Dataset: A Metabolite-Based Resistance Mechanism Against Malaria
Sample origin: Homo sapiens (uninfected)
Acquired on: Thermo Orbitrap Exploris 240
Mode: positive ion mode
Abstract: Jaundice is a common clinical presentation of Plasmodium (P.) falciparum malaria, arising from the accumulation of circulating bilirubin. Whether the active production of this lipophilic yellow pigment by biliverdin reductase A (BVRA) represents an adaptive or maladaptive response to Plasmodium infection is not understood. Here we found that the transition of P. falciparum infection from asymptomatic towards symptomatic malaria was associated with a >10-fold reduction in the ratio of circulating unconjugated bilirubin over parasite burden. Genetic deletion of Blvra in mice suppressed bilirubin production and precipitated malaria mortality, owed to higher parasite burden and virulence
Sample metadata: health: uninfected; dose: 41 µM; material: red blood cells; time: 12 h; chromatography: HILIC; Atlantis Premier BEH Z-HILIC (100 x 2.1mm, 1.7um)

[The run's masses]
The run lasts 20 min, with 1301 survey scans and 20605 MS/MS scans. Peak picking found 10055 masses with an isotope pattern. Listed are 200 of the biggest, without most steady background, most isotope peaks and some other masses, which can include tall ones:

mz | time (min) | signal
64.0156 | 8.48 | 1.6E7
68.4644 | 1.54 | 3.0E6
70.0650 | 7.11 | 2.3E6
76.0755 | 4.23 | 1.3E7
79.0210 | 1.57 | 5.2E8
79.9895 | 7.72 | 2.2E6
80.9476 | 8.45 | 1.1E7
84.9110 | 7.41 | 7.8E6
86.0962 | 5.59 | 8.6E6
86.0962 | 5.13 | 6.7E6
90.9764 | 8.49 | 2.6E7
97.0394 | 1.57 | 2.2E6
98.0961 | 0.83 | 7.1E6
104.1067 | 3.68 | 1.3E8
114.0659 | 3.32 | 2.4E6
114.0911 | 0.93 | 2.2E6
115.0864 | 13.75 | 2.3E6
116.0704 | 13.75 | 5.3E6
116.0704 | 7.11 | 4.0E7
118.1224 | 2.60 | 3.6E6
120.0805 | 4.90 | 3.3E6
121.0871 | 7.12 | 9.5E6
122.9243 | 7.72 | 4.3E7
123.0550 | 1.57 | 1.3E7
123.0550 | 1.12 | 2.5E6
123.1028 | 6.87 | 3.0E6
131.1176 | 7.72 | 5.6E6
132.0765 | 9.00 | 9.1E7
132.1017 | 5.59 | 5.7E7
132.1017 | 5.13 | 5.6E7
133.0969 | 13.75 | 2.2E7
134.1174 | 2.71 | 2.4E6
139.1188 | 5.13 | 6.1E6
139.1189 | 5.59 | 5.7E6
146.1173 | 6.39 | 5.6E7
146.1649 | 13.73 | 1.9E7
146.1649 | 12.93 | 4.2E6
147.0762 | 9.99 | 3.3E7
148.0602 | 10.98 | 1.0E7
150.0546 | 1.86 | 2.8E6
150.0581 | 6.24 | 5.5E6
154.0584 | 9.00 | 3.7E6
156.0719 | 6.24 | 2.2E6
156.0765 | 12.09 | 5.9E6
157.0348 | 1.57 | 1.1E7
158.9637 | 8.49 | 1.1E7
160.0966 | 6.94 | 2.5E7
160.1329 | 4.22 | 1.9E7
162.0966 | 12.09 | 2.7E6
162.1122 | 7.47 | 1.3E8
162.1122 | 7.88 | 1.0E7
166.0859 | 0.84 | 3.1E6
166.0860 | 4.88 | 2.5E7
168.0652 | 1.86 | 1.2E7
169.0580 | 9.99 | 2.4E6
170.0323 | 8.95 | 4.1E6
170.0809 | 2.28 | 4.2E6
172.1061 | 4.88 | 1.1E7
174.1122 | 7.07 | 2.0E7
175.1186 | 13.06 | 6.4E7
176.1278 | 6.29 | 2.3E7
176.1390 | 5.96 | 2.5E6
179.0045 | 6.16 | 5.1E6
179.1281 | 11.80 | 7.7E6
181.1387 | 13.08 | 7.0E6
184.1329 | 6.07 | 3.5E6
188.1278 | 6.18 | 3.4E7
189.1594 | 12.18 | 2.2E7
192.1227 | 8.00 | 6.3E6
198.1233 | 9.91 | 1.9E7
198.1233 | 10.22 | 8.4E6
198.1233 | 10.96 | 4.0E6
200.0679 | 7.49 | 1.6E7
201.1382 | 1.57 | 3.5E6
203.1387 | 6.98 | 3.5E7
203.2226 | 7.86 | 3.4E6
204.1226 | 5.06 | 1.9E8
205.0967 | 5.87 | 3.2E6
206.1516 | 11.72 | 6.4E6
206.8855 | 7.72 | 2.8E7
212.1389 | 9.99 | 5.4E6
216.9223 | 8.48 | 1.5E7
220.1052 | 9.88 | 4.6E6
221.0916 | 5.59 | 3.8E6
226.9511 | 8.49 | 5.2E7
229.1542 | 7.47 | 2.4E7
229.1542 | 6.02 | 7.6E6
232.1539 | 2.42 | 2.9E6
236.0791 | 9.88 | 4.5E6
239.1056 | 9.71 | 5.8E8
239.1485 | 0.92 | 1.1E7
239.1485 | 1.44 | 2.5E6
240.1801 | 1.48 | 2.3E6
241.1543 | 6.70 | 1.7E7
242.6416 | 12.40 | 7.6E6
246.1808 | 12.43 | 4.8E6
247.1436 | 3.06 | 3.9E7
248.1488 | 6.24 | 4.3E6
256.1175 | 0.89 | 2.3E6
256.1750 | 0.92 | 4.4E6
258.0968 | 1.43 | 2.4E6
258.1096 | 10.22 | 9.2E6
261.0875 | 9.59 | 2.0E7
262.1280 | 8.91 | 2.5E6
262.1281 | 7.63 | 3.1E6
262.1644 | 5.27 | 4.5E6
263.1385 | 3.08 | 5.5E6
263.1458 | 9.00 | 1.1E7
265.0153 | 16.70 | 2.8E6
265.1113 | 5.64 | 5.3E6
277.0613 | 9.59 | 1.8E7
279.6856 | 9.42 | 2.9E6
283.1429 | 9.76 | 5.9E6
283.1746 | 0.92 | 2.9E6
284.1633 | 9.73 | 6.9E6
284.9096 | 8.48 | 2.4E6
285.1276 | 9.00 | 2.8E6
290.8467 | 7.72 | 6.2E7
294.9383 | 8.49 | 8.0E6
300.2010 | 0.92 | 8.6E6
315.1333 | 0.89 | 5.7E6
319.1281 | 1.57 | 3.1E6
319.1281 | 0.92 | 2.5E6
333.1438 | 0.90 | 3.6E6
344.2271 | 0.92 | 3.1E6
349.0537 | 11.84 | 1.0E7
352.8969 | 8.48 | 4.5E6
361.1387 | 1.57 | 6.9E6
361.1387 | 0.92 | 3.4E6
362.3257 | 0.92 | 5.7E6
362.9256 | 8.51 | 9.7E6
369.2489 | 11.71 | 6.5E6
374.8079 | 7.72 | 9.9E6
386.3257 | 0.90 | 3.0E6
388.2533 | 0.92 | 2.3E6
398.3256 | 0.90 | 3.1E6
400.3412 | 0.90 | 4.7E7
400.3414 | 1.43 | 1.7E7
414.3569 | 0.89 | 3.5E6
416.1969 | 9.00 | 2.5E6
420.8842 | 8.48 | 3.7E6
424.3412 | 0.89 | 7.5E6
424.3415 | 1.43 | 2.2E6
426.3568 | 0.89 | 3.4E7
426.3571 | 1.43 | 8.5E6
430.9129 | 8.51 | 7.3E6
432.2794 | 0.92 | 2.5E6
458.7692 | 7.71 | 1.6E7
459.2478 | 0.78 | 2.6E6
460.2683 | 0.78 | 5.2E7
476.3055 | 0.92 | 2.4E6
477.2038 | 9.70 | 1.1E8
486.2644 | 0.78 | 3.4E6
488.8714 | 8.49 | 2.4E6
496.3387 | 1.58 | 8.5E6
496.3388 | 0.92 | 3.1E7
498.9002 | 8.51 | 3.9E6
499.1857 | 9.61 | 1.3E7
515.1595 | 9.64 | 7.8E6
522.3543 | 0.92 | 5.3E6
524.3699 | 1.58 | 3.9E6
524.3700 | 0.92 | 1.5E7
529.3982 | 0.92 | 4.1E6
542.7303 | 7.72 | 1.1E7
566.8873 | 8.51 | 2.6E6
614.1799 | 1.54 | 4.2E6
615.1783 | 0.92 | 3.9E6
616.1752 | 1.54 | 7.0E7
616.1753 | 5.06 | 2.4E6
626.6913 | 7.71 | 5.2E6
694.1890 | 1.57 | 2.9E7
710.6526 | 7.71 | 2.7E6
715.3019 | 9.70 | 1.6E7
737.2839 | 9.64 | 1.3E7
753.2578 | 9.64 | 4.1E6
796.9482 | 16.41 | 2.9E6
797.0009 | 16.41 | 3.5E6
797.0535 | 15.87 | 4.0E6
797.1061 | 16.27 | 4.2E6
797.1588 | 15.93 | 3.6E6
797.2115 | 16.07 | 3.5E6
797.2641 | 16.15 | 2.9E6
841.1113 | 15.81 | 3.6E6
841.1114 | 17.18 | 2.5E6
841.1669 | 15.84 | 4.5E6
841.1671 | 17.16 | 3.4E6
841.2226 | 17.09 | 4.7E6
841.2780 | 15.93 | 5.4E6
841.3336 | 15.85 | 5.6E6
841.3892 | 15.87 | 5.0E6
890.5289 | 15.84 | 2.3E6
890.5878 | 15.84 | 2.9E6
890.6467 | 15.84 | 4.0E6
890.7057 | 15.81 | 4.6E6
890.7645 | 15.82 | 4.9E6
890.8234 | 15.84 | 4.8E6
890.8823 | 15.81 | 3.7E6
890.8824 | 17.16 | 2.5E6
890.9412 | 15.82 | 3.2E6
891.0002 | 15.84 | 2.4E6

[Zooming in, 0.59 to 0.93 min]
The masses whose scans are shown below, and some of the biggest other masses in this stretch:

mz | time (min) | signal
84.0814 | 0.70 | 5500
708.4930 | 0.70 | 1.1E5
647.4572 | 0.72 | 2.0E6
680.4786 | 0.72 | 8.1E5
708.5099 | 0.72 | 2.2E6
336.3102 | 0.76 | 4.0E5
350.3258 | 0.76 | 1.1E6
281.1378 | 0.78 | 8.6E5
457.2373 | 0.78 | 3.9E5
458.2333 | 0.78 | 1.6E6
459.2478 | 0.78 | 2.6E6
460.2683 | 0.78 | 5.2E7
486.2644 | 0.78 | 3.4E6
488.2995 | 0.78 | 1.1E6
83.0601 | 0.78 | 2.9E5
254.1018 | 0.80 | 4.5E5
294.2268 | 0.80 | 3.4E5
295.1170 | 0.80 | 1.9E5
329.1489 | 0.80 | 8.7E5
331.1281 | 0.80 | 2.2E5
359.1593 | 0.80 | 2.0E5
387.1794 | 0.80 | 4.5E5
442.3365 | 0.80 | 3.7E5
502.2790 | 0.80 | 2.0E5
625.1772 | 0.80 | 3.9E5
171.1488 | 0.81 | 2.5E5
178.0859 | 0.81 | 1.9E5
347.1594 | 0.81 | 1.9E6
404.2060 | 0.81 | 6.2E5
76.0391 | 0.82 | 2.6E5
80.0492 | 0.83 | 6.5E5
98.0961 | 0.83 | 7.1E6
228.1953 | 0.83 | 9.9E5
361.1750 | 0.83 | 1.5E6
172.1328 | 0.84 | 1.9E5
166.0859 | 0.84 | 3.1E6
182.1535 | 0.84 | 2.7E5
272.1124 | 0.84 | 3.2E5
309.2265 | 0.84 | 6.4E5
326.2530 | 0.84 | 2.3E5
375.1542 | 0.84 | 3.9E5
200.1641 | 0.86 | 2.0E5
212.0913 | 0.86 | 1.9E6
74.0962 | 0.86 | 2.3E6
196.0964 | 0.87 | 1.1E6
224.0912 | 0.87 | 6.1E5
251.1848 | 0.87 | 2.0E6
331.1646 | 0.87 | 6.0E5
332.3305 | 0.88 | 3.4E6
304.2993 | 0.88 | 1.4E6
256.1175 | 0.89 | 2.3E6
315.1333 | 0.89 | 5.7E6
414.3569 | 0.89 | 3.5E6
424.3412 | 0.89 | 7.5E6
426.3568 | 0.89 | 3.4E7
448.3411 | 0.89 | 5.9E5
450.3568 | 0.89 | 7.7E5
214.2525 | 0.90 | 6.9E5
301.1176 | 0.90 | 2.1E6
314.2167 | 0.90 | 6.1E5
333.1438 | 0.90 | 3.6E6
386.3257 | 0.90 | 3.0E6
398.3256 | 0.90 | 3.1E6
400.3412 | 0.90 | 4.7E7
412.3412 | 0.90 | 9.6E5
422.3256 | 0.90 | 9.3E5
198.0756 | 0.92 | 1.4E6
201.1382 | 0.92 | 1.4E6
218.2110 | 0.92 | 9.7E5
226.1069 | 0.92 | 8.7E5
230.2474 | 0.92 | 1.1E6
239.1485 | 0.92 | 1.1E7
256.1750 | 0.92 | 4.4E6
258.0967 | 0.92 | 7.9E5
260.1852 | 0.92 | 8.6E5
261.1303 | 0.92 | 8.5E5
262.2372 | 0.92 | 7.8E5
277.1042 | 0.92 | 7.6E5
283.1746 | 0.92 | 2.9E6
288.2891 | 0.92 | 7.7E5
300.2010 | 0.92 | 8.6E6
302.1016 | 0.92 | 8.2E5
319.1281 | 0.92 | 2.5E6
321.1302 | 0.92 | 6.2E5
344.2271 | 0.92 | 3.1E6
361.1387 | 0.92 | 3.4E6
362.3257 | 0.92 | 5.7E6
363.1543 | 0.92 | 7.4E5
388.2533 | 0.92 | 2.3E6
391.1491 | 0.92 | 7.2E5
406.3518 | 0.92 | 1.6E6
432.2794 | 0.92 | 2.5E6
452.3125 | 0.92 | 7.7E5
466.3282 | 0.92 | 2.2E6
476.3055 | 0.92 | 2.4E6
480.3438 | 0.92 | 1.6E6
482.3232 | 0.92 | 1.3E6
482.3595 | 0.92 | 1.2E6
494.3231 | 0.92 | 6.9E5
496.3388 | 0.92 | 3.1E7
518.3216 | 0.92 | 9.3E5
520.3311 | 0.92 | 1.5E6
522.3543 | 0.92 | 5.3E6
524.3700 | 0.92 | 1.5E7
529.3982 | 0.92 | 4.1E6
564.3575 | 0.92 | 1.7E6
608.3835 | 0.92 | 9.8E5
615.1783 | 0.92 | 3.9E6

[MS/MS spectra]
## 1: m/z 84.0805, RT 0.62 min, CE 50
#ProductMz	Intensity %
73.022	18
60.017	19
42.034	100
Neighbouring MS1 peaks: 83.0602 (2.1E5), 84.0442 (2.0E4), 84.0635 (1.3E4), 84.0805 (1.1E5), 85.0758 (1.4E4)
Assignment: Ion formula C5H10N+; adduct and structure open. May be an in-source fragment.
Fragment ions: 42.034: C2H4N+

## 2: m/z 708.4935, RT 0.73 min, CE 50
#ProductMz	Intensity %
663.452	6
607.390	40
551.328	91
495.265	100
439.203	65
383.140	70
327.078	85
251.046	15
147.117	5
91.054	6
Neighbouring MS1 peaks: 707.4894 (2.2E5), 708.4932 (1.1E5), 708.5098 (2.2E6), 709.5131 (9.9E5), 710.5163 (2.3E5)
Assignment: Low-mass fragments fit 147.117 C11H15+, 91.054 C7H7+. The spectrum may be mixed.

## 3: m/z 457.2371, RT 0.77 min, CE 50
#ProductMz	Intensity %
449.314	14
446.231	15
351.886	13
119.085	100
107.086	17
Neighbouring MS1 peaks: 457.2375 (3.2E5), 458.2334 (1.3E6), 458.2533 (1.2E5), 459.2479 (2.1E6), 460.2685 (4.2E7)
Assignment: Low-mass fragments fit 119.085 C9H11+, 107.086 C8H11+. Candidate ion formulas, none certain: C30H33O4+ 0.16.

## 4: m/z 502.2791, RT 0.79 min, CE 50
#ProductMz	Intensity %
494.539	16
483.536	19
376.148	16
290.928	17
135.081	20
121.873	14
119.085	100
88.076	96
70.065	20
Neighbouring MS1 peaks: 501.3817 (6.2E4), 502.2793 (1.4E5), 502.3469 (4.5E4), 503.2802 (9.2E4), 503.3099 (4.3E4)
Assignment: Candidate ion formulas, none certain: C28H40NO7+ 0.53. Assuming C28H40NO7+: assigned ions: 135.081 C9H11O+, 119.085 C9H11+.

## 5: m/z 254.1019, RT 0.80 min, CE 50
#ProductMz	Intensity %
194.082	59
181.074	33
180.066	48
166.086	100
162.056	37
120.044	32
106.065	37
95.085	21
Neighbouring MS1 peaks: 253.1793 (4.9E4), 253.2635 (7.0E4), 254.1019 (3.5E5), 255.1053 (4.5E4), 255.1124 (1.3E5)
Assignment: Ion C12H16NO5+, likely [M+H]+ of C12H15NO5; structure open.
Fragment ions: 194.082: C10H12NO3+; 181.074: C9H11NO3+•; 180.066: C9H10NO3+; 166.086: C9H12NO2+; 162.056: C9H8NO2+; 120.044: C7H6NO+; 106.065: C7H8N+; 95.085: C7H11+
Ranked candidates for C12H15NO5 [M+H]+: 0.06 COC(=O)CCc1c(C=O)[nH]c(C(=O)OC)c1C; 0.06 COC(=O)CCc1c[nH]c(C=O)c1CC(=O)OC; 0.88 none of these

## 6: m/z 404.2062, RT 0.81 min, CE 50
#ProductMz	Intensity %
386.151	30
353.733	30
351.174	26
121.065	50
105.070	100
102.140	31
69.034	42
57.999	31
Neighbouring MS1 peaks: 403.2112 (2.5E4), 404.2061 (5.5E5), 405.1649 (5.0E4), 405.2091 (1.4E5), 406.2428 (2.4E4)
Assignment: Best ion formula, uncertain: C22H30NO6+.
Fragment ions: 121.065: C8H9O+; 105.070: C8H9+; 69.034: C4H5O+

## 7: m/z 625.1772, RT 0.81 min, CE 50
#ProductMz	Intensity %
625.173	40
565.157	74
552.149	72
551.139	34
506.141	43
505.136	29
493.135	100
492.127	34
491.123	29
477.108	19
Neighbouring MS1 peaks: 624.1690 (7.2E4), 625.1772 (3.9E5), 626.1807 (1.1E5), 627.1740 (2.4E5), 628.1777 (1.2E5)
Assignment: Mass differences fit C2H4O2 to 565.157, C5H8O4 to 493.135.

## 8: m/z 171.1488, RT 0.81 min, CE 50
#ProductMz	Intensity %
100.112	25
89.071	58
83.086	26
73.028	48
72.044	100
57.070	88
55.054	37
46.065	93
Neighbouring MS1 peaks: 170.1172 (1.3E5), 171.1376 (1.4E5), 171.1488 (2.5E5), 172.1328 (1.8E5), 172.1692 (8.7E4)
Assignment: [M+H]+ of C9H18N2O, probably 3-Cyclohexyl-1,1-dimethylurea, CN(C)C(=O)NC1CCCCC1.
Fragment ions: 100.112: C6H14N+ (piece *NC1CCCCC1); 89.071: C3H9N2O+; 83.086: C6H11+ (piece *C1CCCCC1); 72.044: C3H6NO+; 57.070: C4H9+; 55.054: C4H7+; 46.065: C2H8N+
Ranked candidates for C9H18N2O [M+H]+: 0.88 3-Cyclohexyl-1,1-dimethylurea, CN(C)C(=O)NC1CCCCC1; 0.12 none of these

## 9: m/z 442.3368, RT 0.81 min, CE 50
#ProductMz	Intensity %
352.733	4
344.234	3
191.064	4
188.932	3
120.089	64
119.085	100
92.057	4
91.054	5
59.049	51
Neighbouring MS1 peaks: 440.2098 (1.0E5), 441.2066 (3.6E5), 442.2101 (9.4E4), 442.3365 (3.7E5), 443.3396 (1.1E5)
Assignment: [M+NH4]+ of C21H44O8; best candidate, uncertain: PPG (7), CC(O)COC(C)COC(C)COC(C)COC(C)COC(C)COC(C)CO.
Fragment ions: 119.085: C9H11+; 91.054: C7H7+; 59.049: C3H7O+
Ranked candidates for C21H44O8 [M+NH4]+: 0.57 PPG (7), CC(O)COC(C)COC(C)COC(C)COC(C)COC(C)COC(C)CO; 0.43 none of these

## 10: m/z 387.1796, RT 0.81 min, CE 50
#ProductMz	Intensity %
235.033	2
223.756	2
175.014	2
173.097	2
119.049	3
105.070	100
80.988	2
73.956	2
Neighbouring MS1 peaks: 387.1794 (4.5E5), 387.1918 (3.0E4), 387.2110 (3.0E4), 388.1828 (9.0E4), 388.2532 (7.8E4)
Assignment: Ion C22H27O6+, likely [M+H]+ of C22H26O6; structure open. A better scan would help confirm this.
Fragment ions: 105.070: C8H9+
Ranked candidates for C22H26O6 [M+H]+: 0.42 Cc1ccc(C2OC3COC(c4ccc(C)cc4)OC3C(C(O)CO)O2)cc1; 0.06 Cc1ccccc1C1OC2COC(c3ccccc3C)OC2C(C(O)CO)O1; 0.03 Cc1ccc(C2OCC(C3OC(c4ccc(C)cc4)OC3C(O)CO)O2)cc1; 0.03 Cc1ccc(C2OCC(C(O)C(O)C3COC(c4ccc(C)cc4)O3)O2)cc1; 0.46 none of these

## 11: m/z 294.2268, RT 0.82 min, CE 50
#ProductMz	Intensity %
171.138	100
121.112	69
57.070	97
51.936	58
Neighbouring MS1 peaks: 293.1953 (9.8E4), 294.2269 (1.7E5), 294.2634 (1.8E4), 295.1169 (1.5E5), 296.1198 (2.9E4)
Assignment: Best ion formula, uncertain: C14H32NO5+. A better scan would help confirm this. Some main peaks are unassigned, so the spectrum may be mixed.

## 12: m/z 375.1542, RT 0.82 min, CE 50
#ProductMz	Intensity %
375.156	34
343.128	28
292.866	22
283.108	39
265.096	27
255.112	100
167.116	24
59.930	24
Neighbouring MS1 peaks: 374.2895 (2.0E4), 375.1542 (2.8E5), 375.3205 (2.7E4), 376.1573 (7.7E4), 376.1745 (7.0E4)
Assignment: Ion formula C19H23N2O6+; adduct and structure open. A better scan would help confirm this.
Fragment ions: 375.156: precursor; 343.128: C18H19N2O5+; 283.108: C16H15N2O3+; 265.096: C16H13N2O2+; 255.112: C15H15N2O2+
Ranked candidates for C19H22N2O6 [M+H]+: 0.22 Cc1cc2cc3c(=O)[nH]c(=O)cc-3n(CC(O)C(O)C(O)CO)c2cc1C; 0.78 none of these

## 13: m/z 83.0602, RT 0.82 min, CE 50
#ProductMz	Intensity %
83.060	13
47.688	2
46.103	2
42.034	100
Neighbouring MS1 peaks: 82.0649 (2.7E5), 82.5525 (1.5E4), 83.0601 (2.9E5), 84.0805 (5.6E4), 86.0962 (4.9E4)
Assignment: Ion formula C4H7N2+; adduct and structure open. A better scan would help confirm this.
Fragment ions: 83.060: precursor; 42.034: C2H4N+

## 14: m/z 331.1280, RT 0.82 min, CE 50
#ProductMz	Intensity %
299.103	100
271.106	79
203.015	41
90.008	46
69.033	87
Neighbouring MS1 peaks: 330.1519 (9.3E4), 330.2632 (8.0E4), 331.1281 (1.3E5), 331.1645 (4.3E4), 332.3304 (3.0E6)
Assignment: Best ion formula, uncertain: C17H19N2O5+.
Fragment ions: 299.103: C16H15N2O4+; 69.033: C4H5O+

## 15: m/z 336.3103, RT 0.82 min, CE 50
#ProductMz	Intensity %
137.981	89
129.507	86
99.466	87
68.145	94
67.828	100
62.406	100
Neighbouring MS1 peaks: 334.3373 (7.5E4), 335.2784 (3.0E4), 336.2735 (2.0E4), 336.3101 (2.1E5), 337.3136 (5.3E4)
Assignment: Ion formula C18H42NO4+; adduct and structure open. A better scan would help confirm this. Some main peaks are unassigned, so the spectrum may be mixed.

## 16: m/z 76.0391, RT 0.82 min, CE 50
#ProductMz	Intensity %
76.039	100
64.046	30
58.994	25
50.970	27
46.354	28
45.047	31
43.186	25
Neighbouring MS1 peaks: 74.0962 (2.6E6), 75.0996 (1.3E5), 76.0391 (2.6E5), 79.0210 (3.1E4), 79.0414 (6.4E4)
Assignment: Best ion formula, uncertain: C2H6NO2+. Some main peaks are unassigned, so the spectrum may be mixed.

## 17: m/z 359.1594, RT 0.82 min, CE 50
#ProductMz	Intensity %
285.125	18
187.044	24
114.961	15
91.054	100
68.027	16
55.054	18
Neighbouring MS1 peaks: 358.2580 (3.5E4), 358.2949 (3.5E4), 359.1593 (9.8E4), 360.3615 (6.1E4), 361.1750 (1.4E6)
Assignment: Best ion formula, uncertain: C19H23N2O5+.
Fragment ions: 91.054: C7H7+; 55.054: C4H7+

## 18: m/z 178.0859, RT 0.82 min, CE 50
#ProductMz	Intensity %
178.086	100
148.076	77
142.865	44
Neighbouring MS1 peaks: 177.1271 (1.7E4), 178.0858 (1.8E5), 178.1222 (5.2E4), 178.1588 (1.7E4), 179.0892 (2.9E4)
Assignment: Ion formula C10H12NO2+; adduct and structure open. A better scan would help confirm this.
Fragment ions: 178.086: precursor; 148.076: C9H10NO+

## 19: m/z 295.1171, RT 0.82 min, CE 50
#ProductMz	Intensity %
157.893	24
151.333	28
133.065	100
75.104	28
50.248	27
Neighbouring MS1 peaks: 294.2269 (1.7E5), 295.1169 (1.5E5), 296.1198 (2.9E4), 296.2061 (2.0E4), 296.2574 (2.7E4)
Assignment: Ion C15H19O6+, likely [M+H]+ of C15H18O6; structure open. Some main peaks are unassigned, so the spectrum may be mixed.

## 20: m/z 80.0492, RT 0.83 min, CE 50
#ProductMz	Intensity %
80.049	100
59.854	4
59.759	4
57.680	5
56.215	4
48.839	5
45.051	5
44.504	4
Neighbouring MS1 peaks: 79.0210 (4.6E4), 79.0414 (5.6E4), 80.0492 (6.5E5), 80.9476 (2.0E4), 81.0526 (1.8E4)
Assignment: Ion formula C5H6N+; adduct and structure open. May be an in-source fragment.

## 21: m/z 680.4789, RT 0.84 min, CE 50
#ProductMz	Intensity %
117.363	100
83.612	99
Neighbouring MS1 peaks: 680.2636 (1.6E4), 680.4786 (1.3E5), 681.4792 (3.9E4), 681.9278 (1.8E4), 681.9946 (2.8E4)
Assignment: Ion formula C42H67NO4P+; adduct and structure open. A better scan would help confirm this. Some main peaks are unassigned, so the spectrum may be mixed.

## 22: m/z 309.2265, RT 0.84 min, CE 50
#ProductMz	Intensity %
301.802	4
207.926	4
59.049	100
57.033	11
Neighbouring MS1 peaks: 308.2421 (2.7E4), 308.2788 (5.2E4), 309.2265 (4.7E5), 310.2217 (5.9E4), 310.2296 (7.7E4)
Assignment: [M+H]+ of C15H32O6, probably PPG (5), CC(O)COC(C)COC(C)COC(C)COC(C)CO.
Fragment ions: 59.049: C3H7O+; 57.033: C3H5O+
Ranked candidates for C15H32O6 [M+H]+: 0.83 PPG (5), CC(O)COC(C)COC(C)COC(C)COC(C)CO; 0.09 CC(O)COC(C)COCC(C)OCC(C)OCC(C)O; 0.08 none of these

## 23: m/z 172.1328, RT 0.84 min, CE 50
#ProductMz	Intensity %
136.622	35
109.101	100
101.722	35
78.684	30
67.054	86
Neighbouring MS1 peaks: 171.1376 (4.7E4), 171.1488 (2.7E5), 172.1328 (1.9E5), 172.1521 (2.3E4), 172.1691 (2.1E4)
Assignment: Ion formula C9H18NO2+; adduct and structure open.
Fragment ions: 109.101: C8H13+; 67.054: C5H7+

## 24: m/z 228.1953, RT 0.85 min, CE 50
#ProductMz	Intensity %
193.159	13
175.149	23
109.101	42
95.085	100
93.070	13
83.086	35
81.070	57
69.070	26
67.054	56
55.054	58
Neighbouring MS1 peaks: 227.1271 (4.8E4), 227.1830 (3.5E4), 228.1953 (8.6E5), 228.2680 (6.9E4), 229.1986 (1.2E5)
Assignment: Ion formula C13H26NO2+; adduct and structure open.
Fragment ions: 193.159: C13H21O+; 175.149: C13H19+; 109.101: C8H13+; 95.085: C7H11+; 93.070: C7H9+; 83.086: C6H11+; 81.070: C6H9+; 69.070: C5H9+; 67.054: C5H7+; 55.054: C4H7+

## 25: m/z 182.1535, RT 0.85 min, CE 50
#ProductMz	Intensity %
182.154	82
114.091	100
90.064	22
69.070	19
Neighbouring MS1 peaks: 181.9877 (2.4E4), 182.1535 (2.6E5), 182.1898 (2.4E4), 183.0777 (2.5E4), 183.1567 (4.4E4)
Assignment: Ion C11H20NO+, likely [M+H]+ of C11H19NO; structure open.
Fragment ions: 182.154: precursor; 114.091: C6H12NO+; 69.070: C5H9+

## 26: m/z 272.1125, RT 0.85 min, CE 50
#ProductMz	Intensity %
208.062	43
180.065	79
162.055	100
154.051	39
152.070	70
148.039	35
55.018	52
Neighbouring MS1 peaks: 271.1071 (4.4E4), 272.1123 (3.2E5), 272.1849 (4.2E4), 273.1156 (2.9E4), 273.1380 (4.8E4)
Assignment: Ion C12H18NO6+, likely [M+H]+ of C12H17NO6; structure open.
Fragment ions: 180.065: C9H10NO3+; 162.055: C9H8NO2+; 154.051: C7H8NO3+; 152.070: C8H10NO2+; 148.039: C8H6NO2+; 55.018: C3H3O+

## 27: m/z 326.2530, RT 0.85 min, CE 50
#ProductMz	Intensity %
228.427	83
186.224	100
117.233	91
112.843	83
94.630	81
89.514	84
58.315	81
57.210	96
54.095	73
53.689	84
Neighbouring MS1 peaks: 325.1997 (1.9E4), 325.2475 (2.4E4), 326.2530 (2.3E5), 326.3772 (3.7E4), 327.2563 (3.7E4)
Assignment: Best ion formula, uncertain: C15H36NO6+. A better scan would help confirm this. Some main peaks are unassigned, so the spectrum may be mixed.

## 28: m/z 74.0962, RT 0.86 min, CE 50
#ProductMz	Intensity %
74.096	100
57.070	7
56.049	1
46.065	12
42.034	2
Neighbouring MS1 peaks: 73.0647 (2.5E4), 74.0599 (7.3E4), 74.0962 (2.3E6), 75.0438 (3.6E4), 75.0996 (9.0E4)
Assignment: Ion formula C4H12N+; adduct and structure open. May be an in-source fragment.
Fragment ions: 74.096: precursor; 57.070: C4H9+; 46.065: C2H8N+

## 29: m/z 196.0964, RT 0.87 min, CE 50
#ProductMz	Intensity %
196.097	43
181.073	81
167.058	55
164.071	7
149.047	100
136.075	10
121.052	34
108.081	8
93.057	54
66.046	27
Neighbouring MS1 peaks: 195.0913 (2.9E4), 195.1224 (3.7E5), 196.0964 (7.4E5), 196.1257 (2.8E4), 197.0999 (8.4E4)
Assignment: Ion C10H14NO3+, likely [M+H]+ of C10H13NO3; structure open. Likely class: Benzene and substituted derivatives.
Fragment ions: 196.097: precursor; 181.073: C9H11NO3+•; 167.058: C8H9NO3+•; 149.047: C8H7NO2+•; 136.075: C8H10NO+; 121.052: C7H7NO+•; 108.081: C7H10N+; 93.057: C6H7N+•
Ranked candidates for C10H13NO3 [M+H]+: 0.22 Damascenine, CNc1c(OC)cccc1C(=O)OC; 0.78 none of these

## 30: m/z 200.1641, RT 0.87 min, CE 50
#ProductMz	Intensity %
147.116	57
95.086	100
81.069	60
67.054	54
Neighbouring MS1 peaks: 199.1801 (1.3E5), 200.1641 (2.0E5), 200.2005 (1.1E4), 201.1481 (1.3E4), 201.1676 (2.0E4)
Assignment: Ion formula C11H22NO2+; adduct and structure open.
Fragment ions: 147.116: C11H15+; 95.086: C7H11+; 81.069: C6H9+; 67.054: C5H7+

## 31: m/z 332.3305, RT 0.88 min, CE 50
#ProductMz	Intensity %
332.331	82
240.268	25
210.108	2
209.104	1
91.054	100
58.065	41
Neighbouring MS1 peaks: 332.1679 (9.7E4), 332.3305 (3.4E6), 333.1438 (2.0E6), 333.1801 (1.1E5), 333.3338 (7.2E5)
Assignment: Ion formula C23H42N+; adduct and structure open.
Fragment ions: 332.331: precursor; 240.268: C16H34N+; 91.054: C7H7+; 58.065: C3H8N+

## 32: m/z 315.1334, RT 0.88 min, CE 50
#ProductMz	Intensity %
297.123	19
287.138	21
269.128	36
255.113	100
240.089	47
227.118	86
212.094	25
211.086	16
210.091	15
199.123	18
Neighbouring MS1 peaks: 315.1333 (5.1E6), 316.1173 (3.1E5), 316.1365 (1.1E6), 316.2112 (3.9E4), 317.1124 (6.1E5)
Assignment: Ion formula C17H19N2O4+; adduct and structure open.
Fragment ions: 297.123: C17H17N2O3+; 287.138: C16H19N2O3+; 269.128: C16H17N2O2+; 255.113: C15H15N2O2+; 240.089: C14H12N2O2+•; 227.118: C14H15N2O+; 212.094: C13H12N2O+•; 211.086: C13H11N2O+; 210.091: C14H12NO+; 199.123: C13H15N2+

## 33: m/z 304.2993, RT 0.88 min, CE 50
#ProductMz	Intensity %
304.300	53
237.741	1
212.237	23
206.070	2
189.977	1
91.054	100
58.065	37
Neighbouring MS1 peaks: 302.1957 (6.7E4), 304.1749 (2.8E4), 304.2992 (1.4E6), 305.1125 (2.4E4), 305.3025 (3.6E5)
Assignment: Ion formula C21H38N+; adduct and structure open.
Fragment ions: 304.300: precursor; 212.237: C14H30N+; 91.054: C7H7+; 58.065: C3H8N+

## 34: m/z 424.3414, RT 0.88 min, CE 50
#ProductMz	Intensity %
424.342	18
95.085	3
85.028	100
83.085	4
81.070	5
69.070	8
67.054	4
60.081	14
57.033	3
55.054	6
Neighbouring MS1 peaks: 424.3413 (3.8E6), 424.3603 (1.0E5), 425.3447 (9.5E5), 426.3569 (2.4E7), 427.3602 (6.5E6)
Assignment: Ion formula C25H46NO4+; adduct and structure open. Likely class: Fatty Acyls.
Fragment ions: 424.342: precursor; 85.028: C4H5O2+; 81.070: C6H9+; 69.070: C5H9+; 60.081: C3H10N+; 55.054: C4H7+

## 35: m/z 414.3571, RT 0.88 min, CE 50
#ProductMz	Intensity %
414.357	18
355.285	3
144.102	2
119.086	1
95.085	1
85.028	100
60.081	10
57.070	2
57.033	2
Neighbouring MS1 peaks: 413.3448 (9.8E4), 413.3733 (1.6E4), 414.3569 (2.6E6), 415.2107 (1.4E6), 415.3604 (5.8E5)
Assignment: CAR 17:0, C24H47NO4, [M+H]+; acylcarnitine by its class-specific fragments. The spectrum gives chain length, not branching or attachment site.
Fragment ions: 414.357: precursor; 85.028: C4H5O2+; 60.081: C3H10N+

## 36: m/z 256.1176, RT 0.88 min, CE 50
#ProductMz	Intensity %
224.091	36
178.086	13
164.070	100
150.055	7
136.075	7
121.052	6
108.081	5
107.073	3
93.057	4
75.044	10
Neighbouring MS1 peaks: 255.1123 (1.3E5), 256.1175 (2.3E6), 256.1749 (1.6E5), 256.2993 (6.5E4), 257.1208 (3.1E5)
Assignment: Ion formula C12H18NO5+; adduct and structure open.
Fragment ions: 224.091: C11H14NO4+; 178.086: C10H12NO2+; 164.070: C9H10NO2+; 150.055: C8H8NO2+; 136.075: C8H10NO+; 108.081: C7H10N+; 75.044: C3H7O2+

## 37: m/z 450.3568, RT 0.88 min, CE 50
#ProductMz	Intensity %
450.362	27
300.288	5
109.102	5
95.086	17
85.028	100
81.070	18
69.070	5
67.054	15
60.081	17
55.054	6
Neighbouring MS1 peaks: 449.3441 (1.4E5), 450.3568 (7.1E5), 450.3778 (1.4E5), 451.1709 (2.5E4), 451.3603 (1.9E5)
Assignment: Ion formula C27H48NO4+; adduct and structure open.
Fragment ions: 450.362: precursor; 109.102: C8H13+; 95.086: C7H11+; 85.028: C4H5O2+; 81.070: C6H9+; 69.070: C5H9+; 67.054: C5H7+; 60.081: C3H10N+; 55.054: C4H7+

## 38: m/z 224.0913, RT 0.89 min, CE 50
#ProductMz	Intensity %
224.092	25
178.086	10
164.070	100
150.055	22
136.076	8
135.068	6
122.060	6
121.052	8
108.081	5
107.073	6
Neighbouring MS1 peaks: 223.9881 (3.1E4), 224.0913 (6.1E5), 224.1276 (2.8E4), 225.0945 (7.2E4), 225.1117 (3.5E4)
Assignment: Comes out with scan 36, whose fragments include this mass, so it may be a piece broken off in the ion source. Going by this scan only: Ion formula C11H14NO4+; adduct and structure open.
Fragment ions: 224.092: precursor; 178.086: C10H12NO2+; 164.070: C9H10NO2+; 150.055: C8H8NO2+; 136.076: C8H10NO+; 122.060: C7H8NO+; 108.081: C7H10N+

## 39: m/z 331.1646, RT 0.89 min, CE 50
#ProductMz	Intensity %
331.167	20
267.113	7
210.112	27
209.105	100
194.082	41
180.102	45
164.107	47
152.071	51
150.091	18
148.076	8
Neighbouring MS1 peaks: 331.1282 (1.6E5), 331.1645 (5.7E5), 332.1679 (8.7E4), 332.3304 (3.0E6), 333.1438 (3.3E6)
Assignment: Best ion formula, uncertain: C18H23N2O4+.
Fragment ions: 331.167: precursor; 267.113: C16H15N2O2+; 210.112: C11H16NO3+; 209.105: C11H15NO3+•; 194.082: C10H12NO3+; 180.102: C10H14NO2+; 164.107: C10H14NO+; 152.071: C8H10NO2+; 150.091: C9H12NO+; 148.076: C9H10NO+

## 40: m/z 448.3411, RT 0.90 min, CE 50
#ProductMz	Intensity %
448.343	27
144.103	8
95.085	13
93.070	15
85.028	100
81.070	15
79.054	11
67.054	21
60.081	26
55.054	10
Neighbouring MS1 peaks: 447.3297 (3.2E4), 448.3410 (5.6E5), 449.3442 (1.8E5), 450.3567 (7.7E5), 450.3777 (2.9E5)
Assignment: Ion formula C27H46NO4+; adduct and structure open.
Fragment ions: 448.343: precursor; 144.103: C7H14NO2+; 95.085: C7H11+; 93.070: C7H9+; 85.028: C4H5O2+; 81.070: C6H9+; 79.054: C6H7+; 67.054: C5H7+; 60.081: C3H10N+; 55.054: C4H7+

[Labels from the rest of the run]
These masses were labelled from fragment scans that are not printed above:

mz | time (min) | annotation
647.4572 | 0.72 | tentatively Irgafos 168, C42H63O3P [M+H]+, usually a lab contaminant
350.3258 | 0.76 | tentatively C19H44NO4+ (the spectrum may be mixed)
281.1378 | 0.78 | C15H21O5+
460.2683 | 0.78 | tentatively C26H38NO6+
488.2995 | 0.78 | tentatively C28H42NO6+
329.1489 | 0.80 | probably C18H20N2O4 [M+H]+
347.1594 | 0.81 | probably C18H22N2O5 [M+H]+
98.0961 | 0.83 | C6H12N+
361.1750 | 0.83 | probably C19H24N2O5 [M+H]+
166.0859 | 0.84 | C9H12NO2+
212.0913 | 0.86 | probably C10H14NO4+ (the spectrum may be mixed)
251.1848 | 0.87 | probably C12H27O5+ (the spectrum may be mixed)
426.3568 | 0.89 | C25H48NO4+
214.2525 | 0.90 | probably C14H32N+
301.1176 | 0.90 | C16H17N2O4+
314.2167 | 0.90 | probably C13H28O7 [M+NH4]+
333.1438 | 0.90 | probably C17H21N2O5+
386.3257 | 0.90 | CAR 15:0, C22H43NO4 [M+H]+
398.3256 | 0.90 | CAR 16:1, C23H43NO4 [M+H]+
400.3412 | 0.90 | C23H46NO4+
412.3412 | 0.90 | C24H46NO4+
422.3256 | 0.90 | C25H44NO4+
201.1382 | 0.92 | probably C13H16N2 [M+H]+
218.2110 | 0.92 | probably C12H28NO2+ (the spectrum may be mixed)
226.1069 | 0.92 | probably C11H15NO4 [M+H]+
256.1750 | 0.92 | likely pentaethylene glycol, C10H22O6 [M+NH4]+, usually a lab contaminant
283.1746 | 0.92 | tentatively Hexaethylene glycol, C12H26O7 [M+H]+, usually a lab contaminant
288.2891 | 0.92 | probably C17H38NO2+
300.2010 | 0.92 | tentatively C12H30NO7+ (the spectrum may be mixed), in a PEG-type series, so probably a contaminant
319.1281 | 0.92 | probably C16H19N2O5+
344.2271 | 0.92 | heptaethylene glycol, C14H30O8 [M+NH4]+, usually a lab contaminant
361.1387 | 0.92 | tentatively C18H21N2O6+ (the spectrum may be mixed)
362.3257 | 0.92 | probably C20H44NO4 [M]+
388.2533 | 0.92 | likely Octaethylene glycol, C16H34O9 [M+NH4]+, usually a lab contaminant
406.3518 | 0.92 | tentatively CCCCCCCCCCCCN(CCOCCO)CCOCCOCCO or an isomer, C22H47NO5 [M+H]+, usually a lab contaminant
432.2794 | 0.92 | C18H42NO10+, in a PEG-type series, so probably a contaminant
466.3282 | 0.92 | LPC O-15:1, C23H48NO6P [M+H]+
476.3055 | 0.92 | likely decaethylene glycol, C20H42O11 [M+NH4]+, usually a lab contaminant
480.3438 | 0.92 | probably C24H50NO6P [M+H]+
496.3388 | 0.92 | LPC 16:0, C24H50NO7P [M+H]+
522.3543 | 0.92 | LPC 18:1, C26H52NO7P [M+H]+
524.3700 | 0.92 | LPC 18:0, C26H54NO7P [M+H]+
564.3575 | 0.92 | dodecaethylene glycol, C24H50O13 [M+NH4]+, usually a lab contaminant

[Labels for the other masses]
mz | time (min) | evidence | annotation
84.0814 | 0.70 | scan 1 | C5H10N+
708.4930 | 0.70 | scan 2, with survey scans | probably an isotope peak of 707.4893
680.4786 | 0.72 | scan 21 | probably C42H67NO4P+ (the spectrum may be mixed)
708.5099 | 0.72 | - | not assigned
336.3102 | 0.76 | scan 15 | probably C18H42NO4+ (the spectrum may be mixed)
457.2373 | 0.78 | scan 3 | not assigned
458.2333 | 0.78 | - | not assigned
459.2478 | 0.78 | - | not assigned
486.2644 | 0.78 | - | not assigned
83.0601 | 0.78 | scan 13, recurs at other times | probably C4H7N2+ (perhaps background, or a peak's tail)
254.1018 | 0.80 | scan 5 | probably C12H15NO5 [M+H]+
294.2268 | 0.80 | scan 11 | tentatively C14H32NO5+ (the spectrum may be mixed)
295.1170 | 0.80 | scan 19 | probably C15H18O6 [M+H]+ (the spectrum may be mixed)
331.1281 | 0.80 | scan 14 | tentatively C17H19N2O5+
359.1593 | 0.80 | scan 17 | tentatively C19H23N2O5+
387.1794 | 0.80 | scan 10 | probably C22H26O6 [M+H]+
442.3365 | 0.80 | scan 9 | tentatively PPG (7), C21H44O8 [M+NH4]+, usually a lab contaminant
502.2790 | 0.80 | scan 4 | not assigned
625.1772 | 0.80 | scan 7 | not assigned
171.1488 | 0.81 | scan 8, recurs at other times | likely 3-Cyclohexyl-1,1-dimethylurea, C9H18N2O [M+H]+ (perhaps background, or a peak's tail)
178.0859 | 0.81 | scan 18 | probably C10H12NO2+
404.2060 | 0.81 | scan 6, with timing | probably [M+NH4]+ of the molecule that gives 387.1794 (C22H26O6)
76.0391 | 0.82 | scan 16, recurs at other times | tentatively C2H6NO2+ (the spectrum may be mixed) (perhaps background, or a peak's tail)
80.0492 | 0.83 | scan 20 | probably C5H6N+
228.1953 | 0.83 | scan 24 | C13H26NO2+
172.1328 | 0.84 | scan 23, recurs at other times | C9H18NO2+ (perhaps background, or a peak's tail)
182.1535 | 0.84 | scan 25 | probably C11H19NO [M+H]+
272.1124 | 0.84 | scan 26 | probably C12H17NO6 [M+H]+
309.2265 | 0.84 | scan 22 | likely PPG (5), C15H32O6 [M+H]+, usually a lab contaminant
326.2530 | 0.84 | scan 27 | tentatively C15H36NO6+ (the spectrum may be mixed)
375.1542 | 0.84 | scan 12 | probably C19H23N2O6+
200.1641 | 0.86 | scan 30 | C11H22NO2+
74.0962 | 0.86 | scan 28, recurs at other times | C4H12N+ (perhaps background, or a peak's tail)
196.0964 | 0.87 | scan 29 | probably C10H13NO3 [M+H]+
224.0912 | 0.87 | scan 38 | C11H14NO4+
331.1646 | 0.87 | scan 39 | tentatively C18H23N2O4+
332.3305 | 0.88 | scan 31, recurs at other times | C23H42N+ (perhaps background, or a peak's tail)
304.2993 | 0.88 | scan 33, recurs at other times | C21H38N+ (perhaps background, or a peak's tail)
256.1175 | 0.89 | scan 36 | C12H18NO5+
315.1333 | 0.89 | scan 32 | C17H19N2O4+
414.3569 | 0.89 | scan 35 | CAR 17:0, C24H47NO4 [M+H]+
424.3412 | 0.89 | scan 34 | C25H46NO4+
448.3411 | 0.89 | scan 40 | C27H46NO4+
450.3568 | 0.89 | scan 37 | C27H48NO4+
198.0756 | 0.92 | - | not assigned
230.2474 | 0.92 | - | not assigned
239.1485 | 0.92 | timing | probably [M+H]+ of the molecule that gives 256.1750 (likely pentaethylene glycol), usually a lab contaminant
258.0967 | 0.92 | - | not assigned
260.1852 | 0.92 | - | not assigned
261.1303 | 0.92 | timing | probably [M+Na]+ of the molecule that gives 256.1750 (likely pentaethylene glycol), usually a lab contaminant
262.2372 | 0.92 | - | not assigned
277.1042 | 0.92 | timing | probably [M+K]+ of the molecule that gives 256.1750 (likely pentaethylene glycol), usually a lab contaminant
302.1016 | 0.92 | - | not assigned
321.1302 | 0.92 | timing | probably [M+K]+ of the molecule that gives 283.1746 (tentatively Hexaethylene glycol), usually a lab contaminant
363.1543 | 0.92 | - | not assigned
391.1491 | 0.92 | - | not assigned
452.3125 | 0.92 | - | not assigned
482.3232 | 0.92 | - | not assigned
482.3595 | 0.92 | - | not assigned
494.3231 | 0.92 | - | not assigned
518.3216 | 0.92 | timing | probably [M+Na]+ of the molecule that gives 496.3388 (LPC 16:0)
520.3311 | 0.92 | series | likely a PEG-type polymer or detergent, one of a series with steps of C2H4O
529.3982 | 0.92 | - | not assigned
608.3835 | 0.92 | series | likely a PEG-type polymer or detergent, one of a series with steps of C2H4O
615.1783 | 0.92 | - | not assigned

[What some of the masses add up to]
- At 0.80 min, 2 masses probably come from one molecule, C22H26O6: 387.1794 [M+H]+ and 404.2060 [M+NH4]+.
- At 0.92 min, 2 masses probably come from one molecule, LPC 16:0 (C24H50NO7P): 496.3388 [M+H]+ and 518.3216 [M+Na]+.
- At 0.92 min, 4 masses probably come from one molecule, likely pentaethylene glycol (C10H22O6), usually a lab contaminant: 256.1750 [M+NH4]+, 239.1485 [M+H]+, 261.1303 [M+Na]+ and 277.1042 [M+K]+.
- At 0.92 min, 2 masses probably come from one molecule, tentatively Hexaethylene glycol (C12H26O7), usually a lab contaminant: 283.1746 [M+H]+ and 321.1302 [M+K]+.